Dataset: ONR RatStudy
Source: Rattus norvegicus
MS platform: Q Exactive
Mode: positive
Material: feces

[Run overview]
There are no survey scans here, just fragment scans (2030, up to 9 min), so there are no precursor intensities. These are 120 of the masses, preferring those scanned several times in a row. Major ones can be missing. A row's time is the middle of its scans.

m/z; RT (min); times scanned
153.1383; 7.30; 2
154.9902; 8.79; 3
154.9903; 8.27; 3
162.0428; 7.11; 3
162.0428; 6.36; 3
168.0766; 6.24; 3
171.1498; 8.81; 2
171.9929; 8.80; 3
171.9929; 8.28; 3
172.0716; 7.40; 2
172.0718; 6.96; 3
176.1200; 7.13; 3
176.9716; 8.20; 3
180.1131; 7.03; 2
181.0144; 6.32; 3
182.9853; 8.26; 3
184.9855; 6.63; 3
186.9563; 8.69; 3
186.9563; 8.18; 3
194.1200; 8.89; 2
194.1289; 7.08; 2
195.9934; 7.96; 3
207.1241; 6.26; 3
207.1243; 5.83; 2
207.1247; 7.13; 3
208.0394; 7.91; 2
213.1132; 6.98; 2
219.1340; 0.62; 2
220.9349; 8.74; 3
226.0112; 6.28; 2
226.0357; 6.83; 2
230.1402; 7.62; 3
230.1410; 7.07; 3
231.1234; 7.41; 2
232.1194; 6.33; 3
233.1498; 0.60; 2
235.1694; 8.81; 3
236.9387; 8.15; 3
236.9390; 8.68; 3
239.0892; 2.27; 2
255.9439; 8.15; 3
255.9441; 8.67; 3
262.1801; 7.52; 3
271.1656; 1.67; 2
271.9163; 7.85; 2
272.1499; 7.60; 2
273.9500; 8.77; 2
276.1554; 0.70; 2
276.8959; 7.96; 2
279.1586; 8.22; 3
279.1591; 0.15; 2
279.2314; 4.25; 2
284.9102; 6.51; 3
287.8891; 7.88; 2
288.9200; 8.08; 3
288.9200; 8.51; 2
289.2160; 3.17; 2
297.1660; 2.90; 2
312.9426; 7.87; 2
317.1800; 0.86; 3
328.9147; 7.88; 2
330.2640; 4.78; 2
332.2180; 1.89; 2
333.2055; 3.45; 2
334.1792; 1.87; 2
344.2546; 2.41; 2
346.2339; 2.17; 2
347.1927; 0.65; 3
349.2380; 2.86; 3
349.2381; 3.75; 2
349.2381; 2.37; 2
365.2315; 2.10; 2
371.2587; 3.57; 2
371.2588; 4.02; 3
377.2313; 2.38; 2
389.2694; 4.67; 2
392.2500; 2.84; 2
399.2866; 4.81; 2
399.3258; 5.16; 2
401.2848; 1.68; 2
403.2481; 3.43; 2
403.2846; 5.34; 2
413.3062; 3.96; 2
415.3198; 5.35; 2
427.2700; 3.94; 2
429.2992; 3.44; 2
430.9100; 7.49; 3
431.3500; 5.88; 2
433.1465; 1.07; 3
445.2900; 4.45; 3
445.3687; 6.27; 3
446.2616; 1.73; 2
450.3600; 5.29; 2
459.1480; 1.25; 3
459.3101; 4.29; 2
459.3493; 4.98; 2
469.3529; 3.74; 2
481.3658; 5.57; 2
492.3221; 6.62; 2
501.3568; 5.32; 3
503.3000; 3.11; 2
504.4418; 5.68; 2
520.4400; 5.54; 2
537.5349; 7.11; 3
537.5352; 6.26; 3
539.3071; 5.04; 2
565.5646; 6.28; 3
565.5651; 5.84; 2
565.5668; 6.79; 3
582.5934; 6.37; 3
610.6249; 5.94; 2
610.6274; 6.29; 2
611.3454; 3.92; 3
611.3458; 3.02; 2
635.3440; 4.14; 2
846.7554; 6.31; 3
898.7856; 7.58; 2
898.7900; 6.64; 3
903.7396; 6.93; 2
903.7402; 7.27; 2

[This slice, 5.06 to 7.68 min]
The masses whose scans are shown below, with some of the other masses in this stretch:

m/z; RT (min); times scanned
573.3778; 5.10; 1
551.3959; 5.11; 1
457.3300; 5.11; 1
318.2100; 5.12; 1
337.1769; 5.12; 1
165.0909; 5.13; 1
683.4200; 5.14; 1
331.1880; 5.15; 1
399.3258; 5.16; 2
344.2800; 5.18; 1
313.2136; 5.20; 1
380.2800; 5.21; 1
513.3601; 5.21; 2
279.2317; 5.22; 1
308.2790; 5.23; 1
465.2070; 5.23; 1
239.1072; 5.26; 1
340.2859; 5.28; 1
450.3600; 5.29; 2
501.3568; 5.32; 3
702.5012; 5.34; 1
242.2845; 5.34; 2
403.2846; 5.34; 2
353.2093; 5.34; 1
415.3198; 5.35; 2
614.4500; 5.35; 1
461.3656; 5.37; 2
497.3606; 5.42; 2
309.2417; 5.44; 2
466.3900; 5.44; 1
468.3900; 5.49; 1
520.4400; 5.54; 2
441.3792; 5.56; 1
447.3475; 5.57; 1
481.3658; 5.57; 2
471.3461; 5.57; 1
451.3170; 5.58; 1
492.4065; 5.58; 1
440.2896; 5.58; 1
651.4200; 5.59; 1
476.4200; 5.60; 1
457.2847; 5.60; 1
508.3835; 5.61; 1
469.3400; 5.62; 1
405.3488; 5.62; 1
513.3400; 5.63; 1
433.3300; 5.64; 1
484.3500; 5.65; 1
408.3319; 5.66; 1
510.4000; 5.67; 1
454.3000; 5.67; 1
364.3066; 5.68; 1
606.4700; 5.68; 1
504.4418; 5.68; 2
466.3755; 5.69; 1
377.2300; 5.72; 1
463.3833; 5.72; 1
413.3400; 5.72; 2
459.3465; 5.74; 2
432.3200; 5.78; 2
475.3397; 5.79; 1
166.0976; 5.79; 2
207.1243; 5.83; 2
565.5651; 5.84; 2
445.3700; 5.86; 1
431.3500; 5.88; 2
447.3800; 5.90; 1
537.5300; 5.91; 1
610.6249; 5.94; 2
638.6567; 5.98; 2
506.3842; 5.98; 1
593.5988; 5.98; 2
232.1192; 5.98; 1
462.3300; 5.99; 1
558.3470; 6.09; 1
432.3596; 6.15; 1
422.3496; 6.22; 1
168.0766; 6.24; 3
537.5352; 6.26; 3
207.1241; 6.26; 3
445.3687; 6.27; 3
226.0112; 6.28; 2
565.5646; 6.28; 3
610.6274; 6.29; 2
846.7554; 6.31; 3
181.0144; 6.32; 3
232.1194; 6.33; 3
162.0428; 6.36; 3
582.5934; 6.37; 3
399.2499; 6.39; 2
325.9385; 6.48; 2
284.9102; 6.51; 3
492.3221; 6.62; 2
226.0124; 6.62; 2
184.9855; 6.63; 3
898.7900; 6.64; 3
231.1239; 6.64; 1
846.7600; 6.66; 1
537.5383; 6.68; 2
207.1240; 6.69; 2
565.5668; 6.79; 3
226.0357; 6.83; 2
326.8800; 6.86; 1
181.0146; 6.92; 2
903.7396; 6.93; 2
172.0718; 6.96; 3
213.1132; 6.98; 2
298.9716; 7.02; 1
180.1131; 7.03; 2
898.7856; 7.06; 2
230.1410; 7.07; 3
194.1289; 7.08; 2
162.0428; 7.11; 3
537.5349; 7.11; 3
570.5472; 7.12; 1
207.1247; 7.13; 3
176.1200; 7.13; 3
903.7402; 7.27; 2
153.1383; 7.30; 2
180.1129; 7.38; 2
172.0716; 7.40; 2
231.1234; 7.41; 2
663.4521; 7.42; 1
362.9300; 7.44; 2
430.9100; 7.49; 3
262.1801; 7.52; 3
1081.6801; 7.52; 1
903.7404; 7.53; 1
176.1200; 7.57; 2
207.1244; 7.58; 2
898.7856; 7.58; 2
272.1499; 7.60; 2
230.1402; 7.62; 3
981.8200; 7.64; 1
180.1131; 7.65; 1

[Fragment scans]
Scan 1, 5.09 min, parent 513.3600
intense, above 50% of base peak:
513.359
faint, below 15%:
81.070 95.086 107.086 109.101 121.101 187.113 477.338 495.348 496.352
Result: Tentative composition C32H49O5+. A better scan would help confirm this.
Assigned peaks: m/z 81.070 C6H9+; m/z 95.086 C7H11+; m/z 107.086 C8H11+; m/z 109.101 C8H13+; m/z 121.101 C9H13+; m/z 187.113 C13H15O+; m/z 477.338 C32H45O3+ (loss of 2 H2O); m/z 495.348 C32H47O4+ (loss of H2O); m/z 513.359 C32H49O5+ precursor
Ranked candidates for C32H48O5 [M+H]+: AKBA, CC(=O)OC1CCC2(C)C(CCC3(C)C2C(=O)C=C2C4C(C)C(C)CCC4(C)CCC23C)C1(C)C(=O)O 22%; none of these 78%

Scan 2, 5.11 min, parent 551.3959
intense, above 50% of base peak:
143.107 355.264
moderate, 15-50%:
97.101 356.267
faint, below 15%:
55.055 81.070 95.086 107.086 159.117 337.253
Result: Tentative composition C32H55O7+. This ion alone may not settle the call. Much of the strong signal is not assigned to this ion.

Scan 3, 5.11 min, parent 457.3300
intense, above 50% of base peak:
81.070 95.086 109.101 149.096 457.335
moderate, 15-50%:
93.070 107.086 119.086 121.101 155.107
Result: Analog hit: a known compound | CC1(C(=O)O)CCC2(C)CCC3(C)C(=C2C1)CC(=O)C1C2(C)CCC(=O)C(C)(C)C2CCC13C | [M+H]+ | delta -12.0000 | -C. Ion C29H45O4+, neutral C29H44O4. The scaffold is a hypothesis.
Assigned peaks: m/z 81.070 C6H9+; m/z 93.070 C7H9+; m/z 95.086 C7H11+; m/z 107.086 C8H11+; m/z 109.101 C8H13+; m/z 119.086 C9H11+; m/z 121.101 C9H13+; m/z 149.096 C10H13O+; m/z 457.335 C29H45O4+ precursor

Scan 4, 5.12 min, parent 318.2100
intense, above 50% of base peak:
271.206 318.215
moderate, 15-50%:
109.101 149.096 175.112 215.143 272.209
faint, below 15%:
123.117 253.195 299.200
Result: By mass alone: 123.117 C9H15+, 109.101 C8H13+. Formula: undetermined. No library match.

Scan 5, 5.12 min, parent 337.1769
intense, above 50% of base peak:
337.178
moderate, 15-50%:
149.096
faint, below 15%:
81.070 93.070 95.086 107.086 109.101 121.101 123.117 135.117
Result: Tentatively 4-Oxoretinoic acid, CC(C=CC1=C(C)C(=O)CCC1(C)C)=CC=CC(C)=CC(=O)O or a related isomer (C20H26O3, [M+Na]+). A better scan would help confirm this.
Assigned peaks: m/z 81.070 C6H9+; m/z 93.070 C7H9+; m/z 95.086 C7H11+; m/z 107.086 C8H11+; m/z 109.101 C8H13+; m/z 121.101 C9H13+; m/z 123.117 C9H15+; m/z 135.117 C10H15+; m/z 149.096 C10H13O+ (loss of C10H13NaO2); m/z 337.178 C20H26NaO3+ precursor
Ranked candidates for C20H26O3 [M+Na]+: 4-Oxoretinoic acid, CC(C=CC1=C(C)C(=O)CCC1(C)C)=CC=CC(C)=CC(=O)O 28%; CC(C)C1=C2C3CC=C(C=O)CC(=O)C3(C)CCC2(C=O)CC1 4%; Momilactone A, C=CC1(C)CCC2C(=CC3OC(=O)C4(C)C(=O)CCC2(C)C34)C1 4%; DACP analog of retinoic acid, CC(=O)C1=C(C=CC(C)=CC=CC(C)=CC(=O)O)C(C)(C)CC1 3%; none of these 61%

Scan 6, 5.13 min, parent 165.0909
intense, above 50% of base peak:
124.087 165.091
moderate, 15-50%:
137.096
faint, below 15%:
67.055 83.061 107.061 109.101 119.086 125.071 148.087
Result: Ion formula C10H13O2+; adduct and structure open.

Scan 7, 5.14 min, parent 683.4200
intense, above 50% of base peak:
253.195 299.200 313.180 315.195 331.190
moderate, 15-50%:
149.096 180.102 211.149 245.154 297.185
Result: Ranked ion formulas (unconfirmed): C33H63O14+ 0.28. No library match.

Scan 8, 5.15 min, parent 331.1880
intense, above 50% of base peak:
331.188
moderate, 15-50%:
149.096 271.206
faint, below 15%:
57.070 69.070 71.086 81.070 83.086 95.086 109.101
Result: C18H28NaO4+; most likely C18H28O4 as [M+Na]+. No structure assigned. A better scan would help confirm this.
Assigned peaks: m/z 57.070 C4H9+; m/z 69.070 C5H9+; m/z 71.086 C5H11+; m/z 81.070 C6H9+; m/z 83.086 C6H11+; m/z 95.086 C7H11+; m/z 109.101 C8H13+; m/z 149.096 C10H13O+ (loss of C8H15NaO3); m/z 331.188 C18H28NaO4+ precursor

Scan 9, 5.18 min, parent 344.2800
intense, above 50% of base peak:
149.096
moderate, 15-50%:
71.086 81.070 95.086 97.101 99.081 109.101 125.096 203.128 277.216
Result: C19H38NO4+; most likely C19H34O4 as [M+NH4]+. No structure assigned.
Assigned peaks: m/z 71.086 C5H11+; m/z 81.070 C6H9+; m/z 95.086 C7H11+; m/z 97.101 C7H13+; m/z 99.081 C6H11O+; m/z 109.101 C8H13+; m/z 125.096 C8H13O+; m/z 149.096 C10H13O+; m/z 203.128 C10H19O4+ (loss of C9H19N); m/z 277.216 C18H29O2+

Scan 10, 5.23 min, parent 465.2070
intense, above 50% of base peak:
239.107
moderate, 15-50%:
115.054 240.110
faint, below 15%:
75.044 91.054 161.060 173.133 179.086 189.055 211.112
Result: By mass alone: 173.133 C13H17+, 115.054 C9H7+, 91.054 C7H7+, 75.044 C3H7O2+. Ranked ion formulas (unconfirmed): C31H29O4+ 0.39; C19H33N2O11+ 0.20. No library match.

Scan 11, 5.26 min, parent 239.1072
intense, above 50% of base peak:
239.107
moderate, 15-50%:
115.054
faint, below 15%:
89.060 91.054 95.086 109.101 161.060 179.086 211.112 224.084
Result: Ion formula C16H15O2+; adduct and structure open.
Assigned peaks: m/z 91.054 C7H7+ (loss of C9H8O2); m/z 115.054 C9H7+ (loss of C7H8O2); m/z 161.060 C10H9O2+ (loss of C6H6); m/z 179.086 C14H11+ (loss of C2H4O2); m/z 211.112 C15H15O+ (loss of CO); m/z 224.084 C15H12O2+•; m/z 239.107 C16H15O2+ precursor

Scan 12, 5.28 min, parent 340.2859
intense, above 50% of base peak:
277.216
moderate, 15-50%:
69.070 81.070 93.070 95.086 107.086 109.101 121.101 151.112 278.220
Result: Ion formula C20H38NO3+; adduct and structure open.
Assigned peaks: m/z 69.070 C5H9+; m/z 81.070 C6H9+; m/z 93.070 C7H9+; m/z 95.086 C7H11+; m/z 107.086 C8H11+; m/z 109.101 C8H13+; m/z 121.101 C9H13+; m/z 151.112 C10H15O+ (loss of C10H23NO2); m/z 277.216 C18H29O2+

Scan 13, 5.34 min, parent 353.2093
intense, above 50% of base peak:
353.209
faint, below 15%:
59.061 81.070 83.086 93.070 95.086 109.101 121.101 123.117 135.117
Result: Tentative composition C21H30NaO3+.
Assigned peaks: m/z 81.070 C6H9+; m/z 83.086 C6H11+; m/z 93.070 C7H9+; m/z 95.086 C7H11+; m/z 109.101 C8H13+; m/z 121.101 C9H13+; m/z 123.117 C9H15+; m/z 135.117 C10H15+; m/z 353.209 C21H30NaO3+ precursor

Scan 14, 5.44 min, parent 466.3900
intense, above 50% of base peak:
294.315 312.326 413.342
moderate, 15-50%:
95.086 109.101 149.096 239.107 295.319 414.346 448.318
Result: Ion formula C28H52NO4+; adduct and structure open. Likely class: Steroids and steroid derivatives.
Assigned peaks: m/z 95.086 C7H11+; m/z 109.101 C8H13+; m/z 149.096 C10H13O+; m/z 294.315 C20H40N+ (loss of C8H12O4); m/z 312.326 C20H42NO+ (loss of C8H10O3); m/z 413.342 C28H45O2+ (loss of 2 H2O + NH3)

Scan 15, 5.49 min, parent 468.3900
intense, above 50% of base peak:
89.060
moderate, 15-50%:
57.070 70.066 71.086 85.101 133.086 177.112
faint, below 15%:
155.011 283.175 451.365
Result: Ion formula C24H54NO7+; adduct and structure open. Likely class: Organooxygen compounds.
Assigned peaks: m/z 57.070 C4H9+; m/z 71.086 C5H11+; m/z 85.101 C6H13+; m/z 283.175 C12H27O7+ (loss of C12H27N); m/z 451.365 C24H51O7+ (loss of NH3)

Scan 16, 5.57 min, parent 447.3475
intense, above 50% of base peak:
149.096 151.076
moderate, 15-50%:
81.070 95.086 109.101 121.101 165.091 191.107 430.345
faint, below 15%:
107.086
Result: Ion formula C28H47O4+; adduct and structure open. Likely class: Prenol lipids.
Assigned peaks: m/z 81.070 C6H9+; m/z 95.086 C7H11+; m/z 107.086 C8H11+; m/z 109.101 C8H13+; m/z 121.101 C9H13+; m/z 149.096 C10H13O+; m/z 151.076 C9H11O2+; m/z 165.091 C10H13O2+; m/z 191.107 C12H15O2+; m/z 430.345 C28H46O3+•

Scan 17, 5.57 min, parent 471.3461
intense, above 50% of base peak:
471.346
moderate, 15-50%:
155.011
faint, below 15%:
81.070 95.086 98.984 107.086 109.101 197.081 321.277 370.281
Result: Ion formula C30H47O4+; adduct and structure open. A better scan would help confirm this.
Assigned peaks: m/z 81.070 C6H9+; m/z 95.086 C7H11+; m/z 107.086 C8H11+; m/z 109.101 C8H13+; m/z 197.081 C10H13O4+; m/z 471.346 C30H47O4+ precursor

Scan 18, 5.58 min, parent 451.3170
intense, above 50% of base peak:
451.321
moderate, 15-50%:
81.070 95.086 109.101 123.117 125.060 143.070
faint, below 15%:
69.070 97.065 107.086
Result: Tentative composition C28H44NaO3+. This ion alone may not settle the call.
Assigned peaks: m/z 69.070 C5H9+; m/z 81.070 C6H9+; m/z 95.086 C7H11+; m/z 97.065 C6H9O+; m/z 107.086 C8H11+; m/z 109.101 C8H13+; m/z 123.117 C9H15+; m/z 125.060 C7H9O2+; m/z 143.070 C7H11O3+; m/z 451.321 C28H44NaO3+ precursor

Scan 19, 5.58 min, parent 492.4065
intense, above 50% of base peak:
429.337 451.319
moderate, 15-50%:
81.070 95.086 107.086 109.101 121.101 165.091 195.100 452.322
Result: C30H54NO4+; most likely C30H50O4 as [M+NH4]+. No structure assigned. Likely class: Prenol lipids.
Assigned peaks: m/z 81.070 C6H9+; m/z 95.086 C7H11+; m/z 107.086 C8H11+; m/z 109.101 C8H13+; m/z 121.101 C9H13+; m/z 165.091 C10H13O2+; m/z 429.337 C28H45O3+

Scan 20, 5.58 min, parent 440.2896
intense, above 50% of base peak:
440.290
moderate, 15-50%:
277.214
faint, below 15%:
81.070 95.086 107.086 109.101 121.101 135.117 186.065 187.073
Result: By mass alone: 135.117 C10H15+, 121.101 C9H13+, 109.101 C8H13+, 107.086 C8H11+, 95.086 C7H11+, 81.070 C6H9+. Formula: undetermined. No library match.

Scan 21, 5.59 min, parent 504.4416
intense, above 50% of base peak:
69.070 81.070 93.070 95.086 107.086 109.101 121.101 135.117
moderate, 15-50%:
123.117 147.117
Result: C32H58NO3+; most likely C32H54O3 as [M+NH4]+. No structure assigned.
Assigned peaks: m/z 69.070 C5H9+; m/z 81.070 C6H9+; m/z 93.070 C7H9+; m/z 95.086 C7H11+; m/z 107.086 C8H11+; m/z 109.101 C8H13+; m/z 121.101 C9H13+; m/z 123.117 C9H15+; m/z 135.117 C10H15+; m/z 147.117 C11H15+

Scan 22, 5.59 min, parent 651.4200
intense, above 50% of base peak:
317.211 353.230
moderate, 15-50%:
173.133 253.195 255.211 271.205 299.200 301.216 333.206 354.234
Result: By mass alone: 173.133 C13H17+. Formula: undetermined. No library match.

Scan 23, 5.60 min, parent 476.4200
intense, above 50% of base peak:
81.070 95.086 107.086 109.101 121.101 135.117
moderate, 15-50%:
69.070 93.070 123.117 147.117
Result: By mass alone: 147.117 C11H15+, 135.117 C10H15+, 123.117 C9H15+, 121.101 C9H13+, 109.101 C8H13+, 107.086 C8H11+, 95.086 C7H11+, 93.070 C7H9+, 81.070 C6H9+, 69.070 C5H9+. Ranked ion formulas (unconfirmed): C29H54N3O2+ 0.25. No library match.

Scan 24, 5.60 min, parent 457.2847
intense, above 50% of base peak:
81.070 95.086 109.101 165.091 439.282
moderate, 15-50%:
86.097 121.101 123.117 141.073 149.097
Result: By mass alone: 149.097 C10H13O+, 123.117 C9H15+, 121.101 C9H13+, 109.101 C8H13+, 95.086 C7H11+, 86.097 C5H12N+, 81.070 C6H9+. Possible markers: 86.097 (leucine or isoleucine immonium). Ranked ion formulas (unconfirmed): C30H37N2O2+ 0.13. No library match.

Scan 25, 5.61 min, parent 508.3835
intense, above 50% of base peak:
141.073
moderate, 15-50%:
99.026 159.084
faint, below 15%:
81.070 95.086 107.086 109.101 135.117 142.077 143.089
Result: By mass alone: 135.117 C10H15+, 109.101 C8H13+, 107.086 C8H11+, 95.086 C7H11+, 81.070 C6H9+. Ranked ion formulas (unconfirmed): C30H54NO3S+ 0.12. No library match.

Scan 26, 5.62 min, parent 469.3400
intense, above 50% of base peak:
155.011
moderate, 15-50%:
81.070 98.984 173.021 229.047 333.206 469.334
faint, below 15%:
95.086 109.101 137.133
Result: By mass alone: 137.133 C10H17+, 109.101 C8H13+, 95.086 C7H11+, 81.070 C6H9+. Formula: undetermined. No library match.

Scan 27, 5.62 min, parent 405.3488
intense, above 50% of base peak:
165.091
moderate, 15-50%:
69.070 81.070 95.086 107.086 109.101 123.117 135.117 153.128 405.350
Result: Tentative composition C30H45+. A better scan would help confirm this.
Assigned peaks: m/z 69.070 C5H9+; m/z 81.070 C6H9+; m/z 95.086 C7H11+; m/z 107.086 C8H11+; m/z 109.101 C8H13+; m/z 123.117 C9H15+; m/z 135.117 C10H15+; m/z 405.350 C30H45+ precursor

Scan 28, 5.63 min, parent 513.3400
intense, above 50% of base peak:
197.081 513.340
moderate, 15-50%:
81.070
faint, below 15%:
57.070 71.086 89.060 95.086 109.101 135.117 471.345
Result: By mass alone: 135.117 C10H15+, 109.101 C8H13+, 95.086 C7H11+, 89.060 C4H9O2+, 81.070 C6H9+, 71.086 C5H11+, 57.070 C4H9+. Possible markers: 89.060 (polyethylene glycol unit). Ranked ion formulas (unconfirmed): C26H50NaO8+ 0.12. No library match.

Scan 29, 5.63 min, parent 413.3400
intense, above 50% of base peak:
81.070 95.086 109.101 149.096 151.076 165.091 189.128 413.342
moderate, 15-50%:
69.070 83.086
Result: By mass alone: 109.101 C8H13+, 95.086 C7H11+, 83.086 C6H11+, 81.070 C6H9+, 69.070 C5H9+. Formula: undetermined. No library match.

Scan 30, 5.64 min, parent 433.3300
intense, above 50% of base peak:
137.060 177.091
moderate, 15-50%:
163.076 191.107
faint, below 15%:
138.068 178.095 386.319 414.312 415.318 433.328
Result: Tentatively Cc1cc(O)cc2c1OC(C)(CCCC(C)CCCC(C)CCCC(C)C(=O)O)CC2 or a related isomer (C27H44O4, [M+H]+). Likely class: Prenol lipids.
Assigned peaks: m/z 137.060 C8H9O2+; m/z 138.068 C8H10O2+•; m/z 163.076 C10H11O2+; m/z 177.091 C11H13O2+; m/z 191.107 C12H15O2+; m/z 414.312 C27H42O3+•; m/z 433.328 C27H45O4+ precursor

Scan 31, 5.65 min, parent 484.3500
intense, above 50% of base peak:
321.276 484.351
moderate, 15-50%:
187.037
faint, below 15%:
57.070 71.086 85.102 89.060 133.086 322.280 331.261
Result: By mass alone: 89.060 C4H9O2+, 85.102 C6H13+, 71.086 C5H11+, 57.070 C4H9+. Possible markers: 89.060 (polyethylene glycol unit). Formula: undetermined. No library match.

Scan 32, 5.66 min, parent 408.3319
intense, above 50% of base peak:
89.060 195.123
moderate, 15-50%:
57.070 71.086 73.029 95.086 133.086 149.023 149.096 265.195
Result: Tentatively 2-[2-[2-(2-dodecoxyethoxy)ethoxy]ethoxy]ethyl formate, CCCCCCCCCCCCOCCOCCOCCOCCOC=O or a related isomer (C21H42O6, [M+NH4]+).
Assigned peaks: m/z 57.070 C4H9+; m/z 71.086 C5H11+; m/z 73.029 C3H5O2+; m/z 95.086 C7H11+; m/z 149.096 C10H13O+; m/z 195.123 C8H19O5+

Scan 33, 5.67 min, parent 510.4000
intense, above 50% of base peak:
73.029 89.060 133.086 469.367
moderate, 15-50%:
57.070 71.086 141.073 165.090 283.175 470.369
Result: Tentative composition C26H56NO8+.
Assigned peaks: m/z 57.070 C4H9+; m/z 71.086 C5H11+; m/z 73.029 C3H5O2+; m/z 89.060 C4H9O2+; m/z 133.086 C6H13O3+; m/z 165.090 C10H13O2+; m/z 283.175 C12H27O7+

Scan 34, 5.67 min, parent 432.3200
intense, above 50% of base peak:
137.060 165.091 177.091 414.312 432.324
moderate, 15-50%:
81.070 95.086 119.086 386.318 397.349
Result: Tentative composition C27H43O4+. The selected precursor is its M+1 isotope peak.

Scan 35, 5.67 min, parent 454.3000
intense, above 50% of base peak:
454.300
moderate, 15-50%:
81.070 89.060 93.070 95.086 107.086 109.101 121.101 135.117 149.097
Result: By mass alone: 135.117 C10H15+, 121.101 C9H13+, 109.101 C8H13+, 107.086 C8H11+, 95.086 C7H11+, 93.070 C7H9+, 89.060 C4H9O2+, 81.070 C6H9+. Possible markers: 89.060 (polyethylene glycol unit). Ranked ion formulas (unconfirmed): C21H44NO9+ 0.38. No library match. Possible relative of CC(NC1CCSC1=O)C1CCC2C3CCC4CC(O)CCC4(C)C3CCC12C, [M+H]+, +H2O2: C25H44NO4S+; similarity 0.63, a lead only.

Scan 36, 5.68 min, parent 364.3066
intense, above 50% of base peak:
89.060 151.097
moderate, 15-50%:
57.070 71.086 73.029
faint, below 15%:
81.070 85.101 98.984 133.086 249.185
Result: Tentatively 2-[2-(2-dodecoxyethoxy)ethoxy]ethyl formate, CCCCCCCCCCCCOCCOCCOCCOC=O or a related isomer (C19H38O5, [M+NH4]+).
Assigned peaks: m/z 57.070 C4H9+; m/z 71.086 C5H11+; m/z 73.029 C3H5O2+; m/z 81.070 C6H9+; m/z 85.101 C6H13+; m/z 151.097 C6H15O4+

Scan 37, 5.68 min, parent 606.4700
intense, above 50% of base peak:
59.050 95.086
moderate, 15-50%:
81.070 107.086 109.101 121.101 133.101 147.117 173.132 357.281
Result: Tentative composition C36H64NO6+.
Assigned peaks: m/z 59.050 C3H7O+; m/z 81.070 C6H9+; m/z 95.086 C7H11+; m/z 107.086 C8H11+; m/z 109.101 C8H13+; m/z 121.101 C9H13+; m/z 133.101 C10H13+; m/z 147.117 C11H15+; m/z 173.132 C13H17+; m/z 357.281 C24H37O2+

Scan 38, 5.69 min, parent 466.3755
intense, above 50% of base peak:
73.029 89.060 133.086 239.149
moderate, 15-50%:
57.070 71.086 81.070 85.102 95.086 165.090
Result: C24H52NO7+; most likely C24H48O7 as [M+NH4]+. No structure assigned. Likely class: Carboxylic acids and derivatives. A better scan would help confirm this.
Assigned peaks: m/z 57.070 C4H9+; m/z 71.086 C5H11+; m/z 73.029 C3H5O2+; m/z 81.070 C6H9+; m/z 85.102 C6H13+; m/z 95.086 C7H11+; m/z 239.149 C10H23O6+
Ranked candidates for C24H48O7 [M+NH4]+: CCCCCCCCCCCCCC(=O)OCCOCCOCCOCCOCCO 5%; CCCCCCCCCCCCCOCCOCCOCCOCCOCCOC=O (in silico) 5%; CCCCCCCCCCCCOCCOCCOCCOCCOCCOC(C)=O 3%; none of these 87%

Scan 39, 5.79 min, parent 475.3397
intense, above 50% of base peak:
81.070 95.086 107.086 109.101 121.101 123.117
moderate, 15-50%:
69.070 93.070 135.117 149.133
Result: Level 3: related to the [M+H]+ ion of Ergosterol peroxide, CC(C)C(C)C=CC(C)C1CCC2C1(C)CCC1C23C=CC2(CC(O)CCC12C)OO3, with +CH2O2 (+46.0055 Da). Formula C29H46O5, [M+H]+. The scaffold is a hypothesis.
Assigned peaks: m/z 69.070 C5H9+; m/z 81.070 C6H9+; m/z 93.070 C7H9+; m/z 95.086 C7H11+; m/z 107.086 C8H11+; m/z 109.101 C8H13+; m/z 121.101 C9H13+; m/z 123.117 C9H15+; m/z 135.117 C10H15+; m/z 149.133 C11H17+

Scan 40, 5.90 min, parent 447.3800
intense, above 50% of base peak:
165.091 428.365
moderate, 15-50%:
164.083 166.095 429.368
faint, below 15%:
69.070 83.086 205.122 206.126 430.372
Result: Ion formula C24H51N2O5+; adduct and structure open. This ion alone may not settle the call.
Assigned peaks: m/z 69.070 C5H9+; m/z 83.086 C6H11+; m/z 164.083 C10H12O2+•; m/z 165.091 C10H13O2+; m/z 205.122 C13H17O2+

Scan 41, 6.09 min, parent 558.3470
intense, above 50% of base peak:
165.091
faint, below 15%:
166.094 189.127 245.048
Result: C29H52NO7S+; most likely C29H48O7S as [M+NH4]+. No structure assigned. Likely class: Prenol lipids.
Assigned peaks: m/z 165.091 C10H13O2+
Ranked candidates for C29H48O7S [M+NH4]+: Cc1c(C)c2c(c(C)c1OS(=O)(=O)O)CCC(C)(CCCC(C)CCCC(C)CCCC(C)C(=O)O)O2 (in silico) 18%; none of these 82%

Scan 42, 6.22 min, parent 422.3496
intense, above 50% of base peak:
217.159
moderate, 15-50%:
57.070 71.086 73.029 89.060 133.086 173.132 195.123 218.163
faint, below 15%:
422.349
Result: Tentative composition C30H45O+. The selected precursor is its M+1 isotope peak.

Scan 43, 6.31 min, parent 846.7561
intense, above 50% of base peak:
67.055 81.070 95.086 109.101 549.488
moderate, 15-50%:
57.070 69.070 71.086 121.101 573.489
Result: Lipid: TG 50:3 (C53H96O6, [M+NH4]+).
Assigned peaks: m/z 57.070 C4H9+; m/z 67.055 C5H7+; m/z 69.070 C5H9+; m/z 71.086 C5H11+; m/z 81.070 C6H9+; m/z 95.086 C7H11+; m/z 109.101 C8H13+; m/z 121.101 C9H13+; m/z 549.488 C35H65O4+; m/z 573.489 C37H65O4+

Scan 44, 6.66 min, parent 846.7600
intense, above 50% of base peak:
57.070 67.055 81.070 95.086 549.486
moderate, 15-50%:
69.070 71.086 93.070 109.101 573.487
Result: C53H100NO6+; most likely C53H96O6 as [M+NH4]+. No structure assigned. Likely class: Glycerolipids.
Assigned peaks: m/z 57.070 C4H9+; m/z 67.055 C5H7+; m/z 69.070 C5H9+; m/z 71.086 C5H11+; m/z 81.070 C6H9+; m/z 93.070 C7H9+; m/z 95.086 C7H11+; m/z 109.101 C8H13+; m/z 549.486 C35H65O4+; m/z 573.487 C37H65O4+

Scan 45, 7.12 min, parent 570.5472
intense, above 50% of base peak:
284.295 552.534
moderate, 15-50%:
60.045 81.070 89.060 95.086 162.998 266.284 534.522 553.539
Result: [M+H]+ of Cer 35:0;O3, C35H71NO4.
Assigned peaks: m/z 60.045 C2H6NO+; m/z 81.070 C6H9+; m/z 95.086 C7H11+; m/z 266.284 C18H36N+; m/z 284.295 C18H38NO+; m/z 534.522 C35H68NO2+ (loss of 2 H2O); m/z 552.534 C35H70NO3+ (loss of H2O)

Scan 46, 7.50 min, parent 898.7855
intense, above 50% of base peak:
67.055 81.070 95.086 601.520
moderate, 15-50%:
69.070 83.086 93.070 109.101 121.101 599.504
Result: Level 3: TG 54:5 | C57H100O6 | [M+NH4]+.
Assigned peaks: m/z 67.055 C5H7+; m/z 69.070 C5H9+; m/z 81.070 C6H9+; m/z 83.086 C6H11+; m/z 93.070 C7H9+; m/z 95.086 C7H11+; m/z 109.101 C8H13+; m/z 121.101 C9H13+; m/z 599.504 C39H67O4+; m/z 601.520 C39H69O4+

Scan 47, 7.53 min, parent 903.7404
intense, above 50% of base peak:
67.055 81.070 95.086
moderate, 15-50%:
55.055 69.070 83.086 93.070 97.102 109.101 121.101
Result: Appears at about the same time as scan 46, and together they fit one molecule, C57H100O6, as [M+NH4]+ there and [M+Na]+ here. The ion is then C57H100NaO6+.
Assigned peaks: m/z 55.055 C4H7+; m/z 67.055 C5H7+; m/z 69.070 C5H9+; m/z 81.070 C6H9+; m/z 83.086 C6H11+; m/z 93.070 C7H9+; m/z 95.086 C7H11+; m/z 97.102 C7H13+; m/z 109.101 C8H13+; m/z 121.101 C9H13+

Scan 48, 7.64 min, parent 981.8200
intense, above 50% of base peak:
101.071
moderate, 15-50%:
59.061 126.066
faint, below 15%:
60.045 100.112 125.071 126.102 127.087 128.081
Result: By mass alone: 126.102 C6H12N3+, 101.071 C4H9N2O+, 60.045 C2H6NO+, 59.061 C2H7N2+. Formula: undetermined. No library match.

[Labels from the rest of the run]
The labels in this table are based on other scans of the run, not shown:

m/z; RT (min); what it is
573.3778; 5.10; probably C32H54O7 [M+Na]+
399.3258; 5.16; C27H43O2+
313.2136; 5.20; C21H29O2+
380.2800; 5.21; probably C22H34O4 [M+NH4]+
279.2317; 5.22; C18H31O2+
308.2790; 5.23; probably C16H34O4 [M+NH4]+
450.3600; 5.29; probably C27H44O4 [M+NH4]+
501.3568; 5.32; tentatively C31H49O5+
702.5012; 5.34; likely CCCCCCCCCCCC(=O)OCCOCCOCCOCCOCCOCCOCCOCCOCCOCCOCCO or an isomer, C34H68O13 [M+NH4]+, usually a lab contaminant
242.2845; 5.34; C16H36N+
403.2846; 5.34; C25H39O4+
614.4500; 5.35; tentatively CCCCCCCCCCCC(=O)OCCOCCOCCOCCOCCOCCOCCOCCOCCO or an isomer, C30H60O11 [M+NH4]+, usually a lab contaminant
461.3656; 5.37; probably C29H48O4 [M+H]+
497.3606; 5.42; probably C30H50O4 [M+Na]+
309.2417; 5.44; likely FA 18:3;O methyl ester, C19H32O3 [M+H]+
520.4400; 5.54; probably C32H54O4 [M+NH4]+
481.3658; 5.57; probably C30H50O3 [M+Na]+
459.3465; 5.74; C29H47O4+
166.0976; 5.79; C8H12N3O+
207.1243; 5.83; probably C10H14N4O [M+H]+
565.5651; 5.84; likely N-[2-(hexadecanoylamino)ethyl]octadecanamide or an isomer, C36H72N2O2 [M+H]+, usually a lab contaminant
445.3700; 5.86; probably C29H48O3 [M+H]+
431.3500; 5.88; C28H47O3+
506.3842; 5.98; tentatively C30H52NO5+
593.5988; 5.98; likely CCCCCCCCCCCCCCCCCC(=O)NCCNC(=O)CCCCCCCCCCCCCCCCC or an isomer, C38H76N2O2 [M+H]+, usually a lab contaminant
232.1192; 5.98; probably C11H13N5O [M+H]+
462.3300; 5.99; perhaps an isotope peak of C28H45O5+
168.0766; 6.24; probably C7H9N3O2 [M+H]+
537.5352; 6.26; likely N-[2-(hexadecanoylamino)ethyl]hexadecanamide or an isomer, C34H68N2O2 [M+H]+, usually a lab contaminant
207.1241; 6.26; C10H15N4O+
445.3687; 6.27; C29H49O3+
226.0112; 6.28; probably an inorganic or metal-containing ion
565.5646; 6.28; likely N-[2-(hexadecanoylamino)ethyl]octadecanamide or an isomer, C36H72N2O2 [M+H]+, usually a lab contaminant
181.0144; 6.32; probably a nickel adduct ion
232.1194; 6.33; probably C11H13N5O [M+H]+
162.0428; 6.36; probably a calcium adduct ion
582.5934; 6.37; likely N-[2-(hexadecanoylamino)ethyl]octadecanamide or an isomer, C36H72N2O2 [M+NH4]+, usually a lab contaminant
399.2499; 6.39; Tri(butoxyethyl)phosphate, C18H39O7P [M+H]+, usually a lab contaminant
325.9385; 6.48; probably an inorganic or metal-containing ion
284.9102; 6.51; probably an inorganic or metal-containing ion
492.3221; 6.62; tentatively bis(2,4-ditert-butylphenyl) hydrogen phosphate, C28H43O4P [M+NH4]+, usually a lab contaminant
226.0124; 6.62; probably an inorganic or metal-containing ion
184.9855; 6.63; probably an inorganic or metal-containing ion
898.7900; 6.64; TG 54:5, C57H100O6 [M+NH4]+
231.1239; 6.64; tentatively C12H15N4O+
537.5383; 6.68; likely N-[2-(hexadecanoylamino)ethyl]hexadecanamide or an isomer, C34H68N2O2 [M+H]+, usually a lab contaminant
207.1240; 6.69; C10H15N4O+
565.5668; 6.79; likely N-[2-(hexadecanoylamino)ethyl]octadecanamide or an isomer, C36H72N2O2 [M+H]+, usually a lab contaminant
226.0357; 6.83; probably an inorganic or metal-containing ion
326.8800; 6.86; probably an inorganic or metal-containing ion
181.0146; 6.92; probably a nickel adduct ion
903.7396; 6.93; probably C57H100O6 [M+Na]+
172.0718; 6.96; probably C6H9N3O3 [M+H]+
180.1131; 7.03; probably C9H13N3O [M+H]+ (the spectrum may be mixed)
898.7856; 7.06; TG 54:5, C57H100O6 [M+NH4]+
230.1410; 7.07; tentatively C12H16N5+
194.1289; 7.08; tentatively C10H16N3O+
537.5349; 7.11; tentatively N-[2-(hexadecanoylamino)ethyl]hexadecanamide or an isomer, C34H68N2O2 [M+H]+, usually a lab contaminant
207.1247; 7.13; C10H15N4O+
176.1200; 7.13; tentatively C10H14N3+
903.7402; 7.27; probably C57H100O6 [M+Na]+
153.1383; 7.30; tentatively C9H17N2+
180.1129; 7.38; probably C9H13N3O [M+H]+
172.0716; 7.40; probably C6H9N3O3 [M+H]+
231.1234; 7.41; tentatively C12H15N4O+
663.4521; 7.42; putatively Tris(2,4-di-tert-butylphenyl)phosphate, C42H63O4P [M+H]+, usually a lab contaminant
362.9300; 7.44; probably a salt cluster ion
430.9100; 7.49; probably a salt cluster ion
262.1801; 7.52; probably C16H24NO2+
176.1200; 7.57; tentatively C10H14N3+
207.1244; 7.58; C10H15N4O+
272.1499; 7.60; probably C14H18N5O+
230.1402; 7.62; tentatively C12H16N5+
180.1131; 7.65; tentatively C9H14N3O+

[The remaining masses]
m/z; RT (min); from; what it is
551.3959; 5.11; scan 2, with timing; probably [M+H]+ of the molecule that gives 573.3778 (C32H54O7)
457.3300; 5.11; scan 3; probably C29H44O4 [M+H]+
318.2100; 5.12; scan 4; unlabelled
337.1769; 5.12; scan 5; tentatively 4-Oxoretinoic acid or an isomer, C20H26O3 [M+Na]+
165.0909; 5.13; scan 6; probably C10H13O2+
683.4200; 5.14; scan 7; unlabelled
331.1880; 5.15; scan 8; probably C18H28O4 [M+Na]+
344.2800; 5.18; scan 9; probably C19H34O4 [M+NH4]+
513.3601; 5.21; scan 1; tentatively C32H49O5+
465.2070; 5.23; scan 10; unlabelled
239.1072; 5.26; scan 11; C16H15O2+
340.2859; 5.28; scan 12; C20H38NO3+
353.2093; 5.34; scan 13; tentatively C21H30NaO3+
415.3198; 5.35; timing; probably [M+H-H2O]+ of the molecule that gives 450.3600 (C27H44O4)
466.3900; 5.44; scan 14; C28H52NO4+
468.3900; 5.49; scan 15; C24H54NO7+
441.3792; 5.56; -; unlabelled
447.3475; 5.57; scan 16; C28H47O4+
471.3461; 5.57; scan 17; probably C30H47O4+
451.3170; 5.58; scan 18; tentatively C28H44NaO3+
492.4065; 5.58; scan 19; probably C30H50O4 [M+NH4]+
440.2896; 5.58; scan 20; unlabelled
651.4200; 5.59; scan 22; unlabelled
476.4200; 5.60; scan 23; unlabelled
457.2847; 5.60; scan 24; unlabelled
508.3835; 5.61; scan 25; unlabelled
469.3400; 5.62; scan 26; unlabelled
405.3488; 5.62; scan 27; tentatively C30H45+
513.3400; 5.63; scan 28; unlabelled
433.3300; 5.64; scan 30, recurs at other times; tentatively Cc1cc(O)cc2c1OC(C)(CCCC(C)CCCC(C)CCCC(C)C(=O)O)CC2 or an isomer, C27H44O4 [M+H]+ (perhaps background, or a peak's tail)
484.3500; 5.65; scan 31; unlabelled
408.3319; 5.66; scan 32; tentatively 2-[2-[2-(2-dodecoxyethoxy)ethoxy]ethoxy]ethyl formate or an isomer, C21H42O6 [M+NH4]+, usually a lab contaminant
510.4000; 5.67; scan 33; tentatively C26H56NO8+
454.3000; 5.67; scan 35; unlabelled
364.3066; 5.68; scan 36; tentatively 2-[2-(2-dodecoxyethoxy)ethoxy]ethyl formate or an isomer, C19H38O5 [M+NH4]+, usually a lab contaminant
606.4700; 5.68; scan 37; tentatively C36H64NO6+
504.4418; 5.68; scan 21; probably C32H54O3 [M+NH4]+
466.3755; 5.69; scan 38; probably C24H48O7 [M+NH4]+
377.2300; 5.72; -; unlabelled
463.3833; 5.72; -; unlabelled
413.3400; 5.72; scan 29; unlabelled
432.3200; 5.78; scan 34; perhaps an isotope peak of C27H43O4+
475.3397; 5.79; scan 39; probably C29H46O5 [M+H]+
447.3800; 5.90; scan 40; probably C24H51N2O5+
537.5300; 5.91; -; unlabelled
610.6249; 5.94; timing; probably [M+NH4]+ of the molecule that gives 593.5988 (C38H76N2O2), usually a lab contaminant
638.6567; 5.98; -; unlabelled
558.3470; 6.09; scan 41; probably C29H48O7S [M+NH4]+
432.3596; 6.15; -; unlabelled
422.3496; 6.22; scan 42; perhaps an isotope peak of C30H45O+
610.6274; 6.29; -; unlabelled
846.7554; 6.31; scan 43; TG 50:3, C53H96O6 [M+NH4]+
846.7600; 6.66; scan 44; probably C53H96O6 [M+NH4]+
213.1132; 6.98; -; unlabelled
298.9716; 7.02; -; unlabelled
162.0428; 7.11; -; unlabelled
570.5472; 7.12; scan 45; Cer 35:0;O3, C35H71NO4 [M+H]+
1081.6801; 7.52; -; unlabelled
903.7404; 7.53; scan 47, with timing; probably [M+Na]+ of the molecule that gives 898.7856 (TG 54:5)
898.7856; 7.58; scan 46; TG 54:5, C57H100O6 [M+NH4]+
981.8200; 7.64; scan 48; unlabelled

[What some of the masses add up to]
- At 5.10 min, 2 masses probably come from one molecule, C32H54O7: 573.3778 [M+Na]+ and 551.3959 [M+H]+.
- At 5.29 min, 2 masses probably come from one molecule, C27H44O4: 450.3600 [M+NH4]+ and 415.3198 [M+H-H2O]+.
- At 5.98 min, 2 masses probably come from one molecule, likely CCCCCCCCCCCCCCCCCC(=O)NCCNC(=O)CCCCCCCCCCCCCCCCC or an isomer (C38H76N2O2), usually a lab contaminant: 593.5988 [M+H]+ and 610.6249 [M+NH4]+.
- At 7.58 min, 2 masses probably come from one molecule, TG 54:5 (C57H100O6): 898.7856 [M+NH4]+ and 903.7404 [M+Na]+.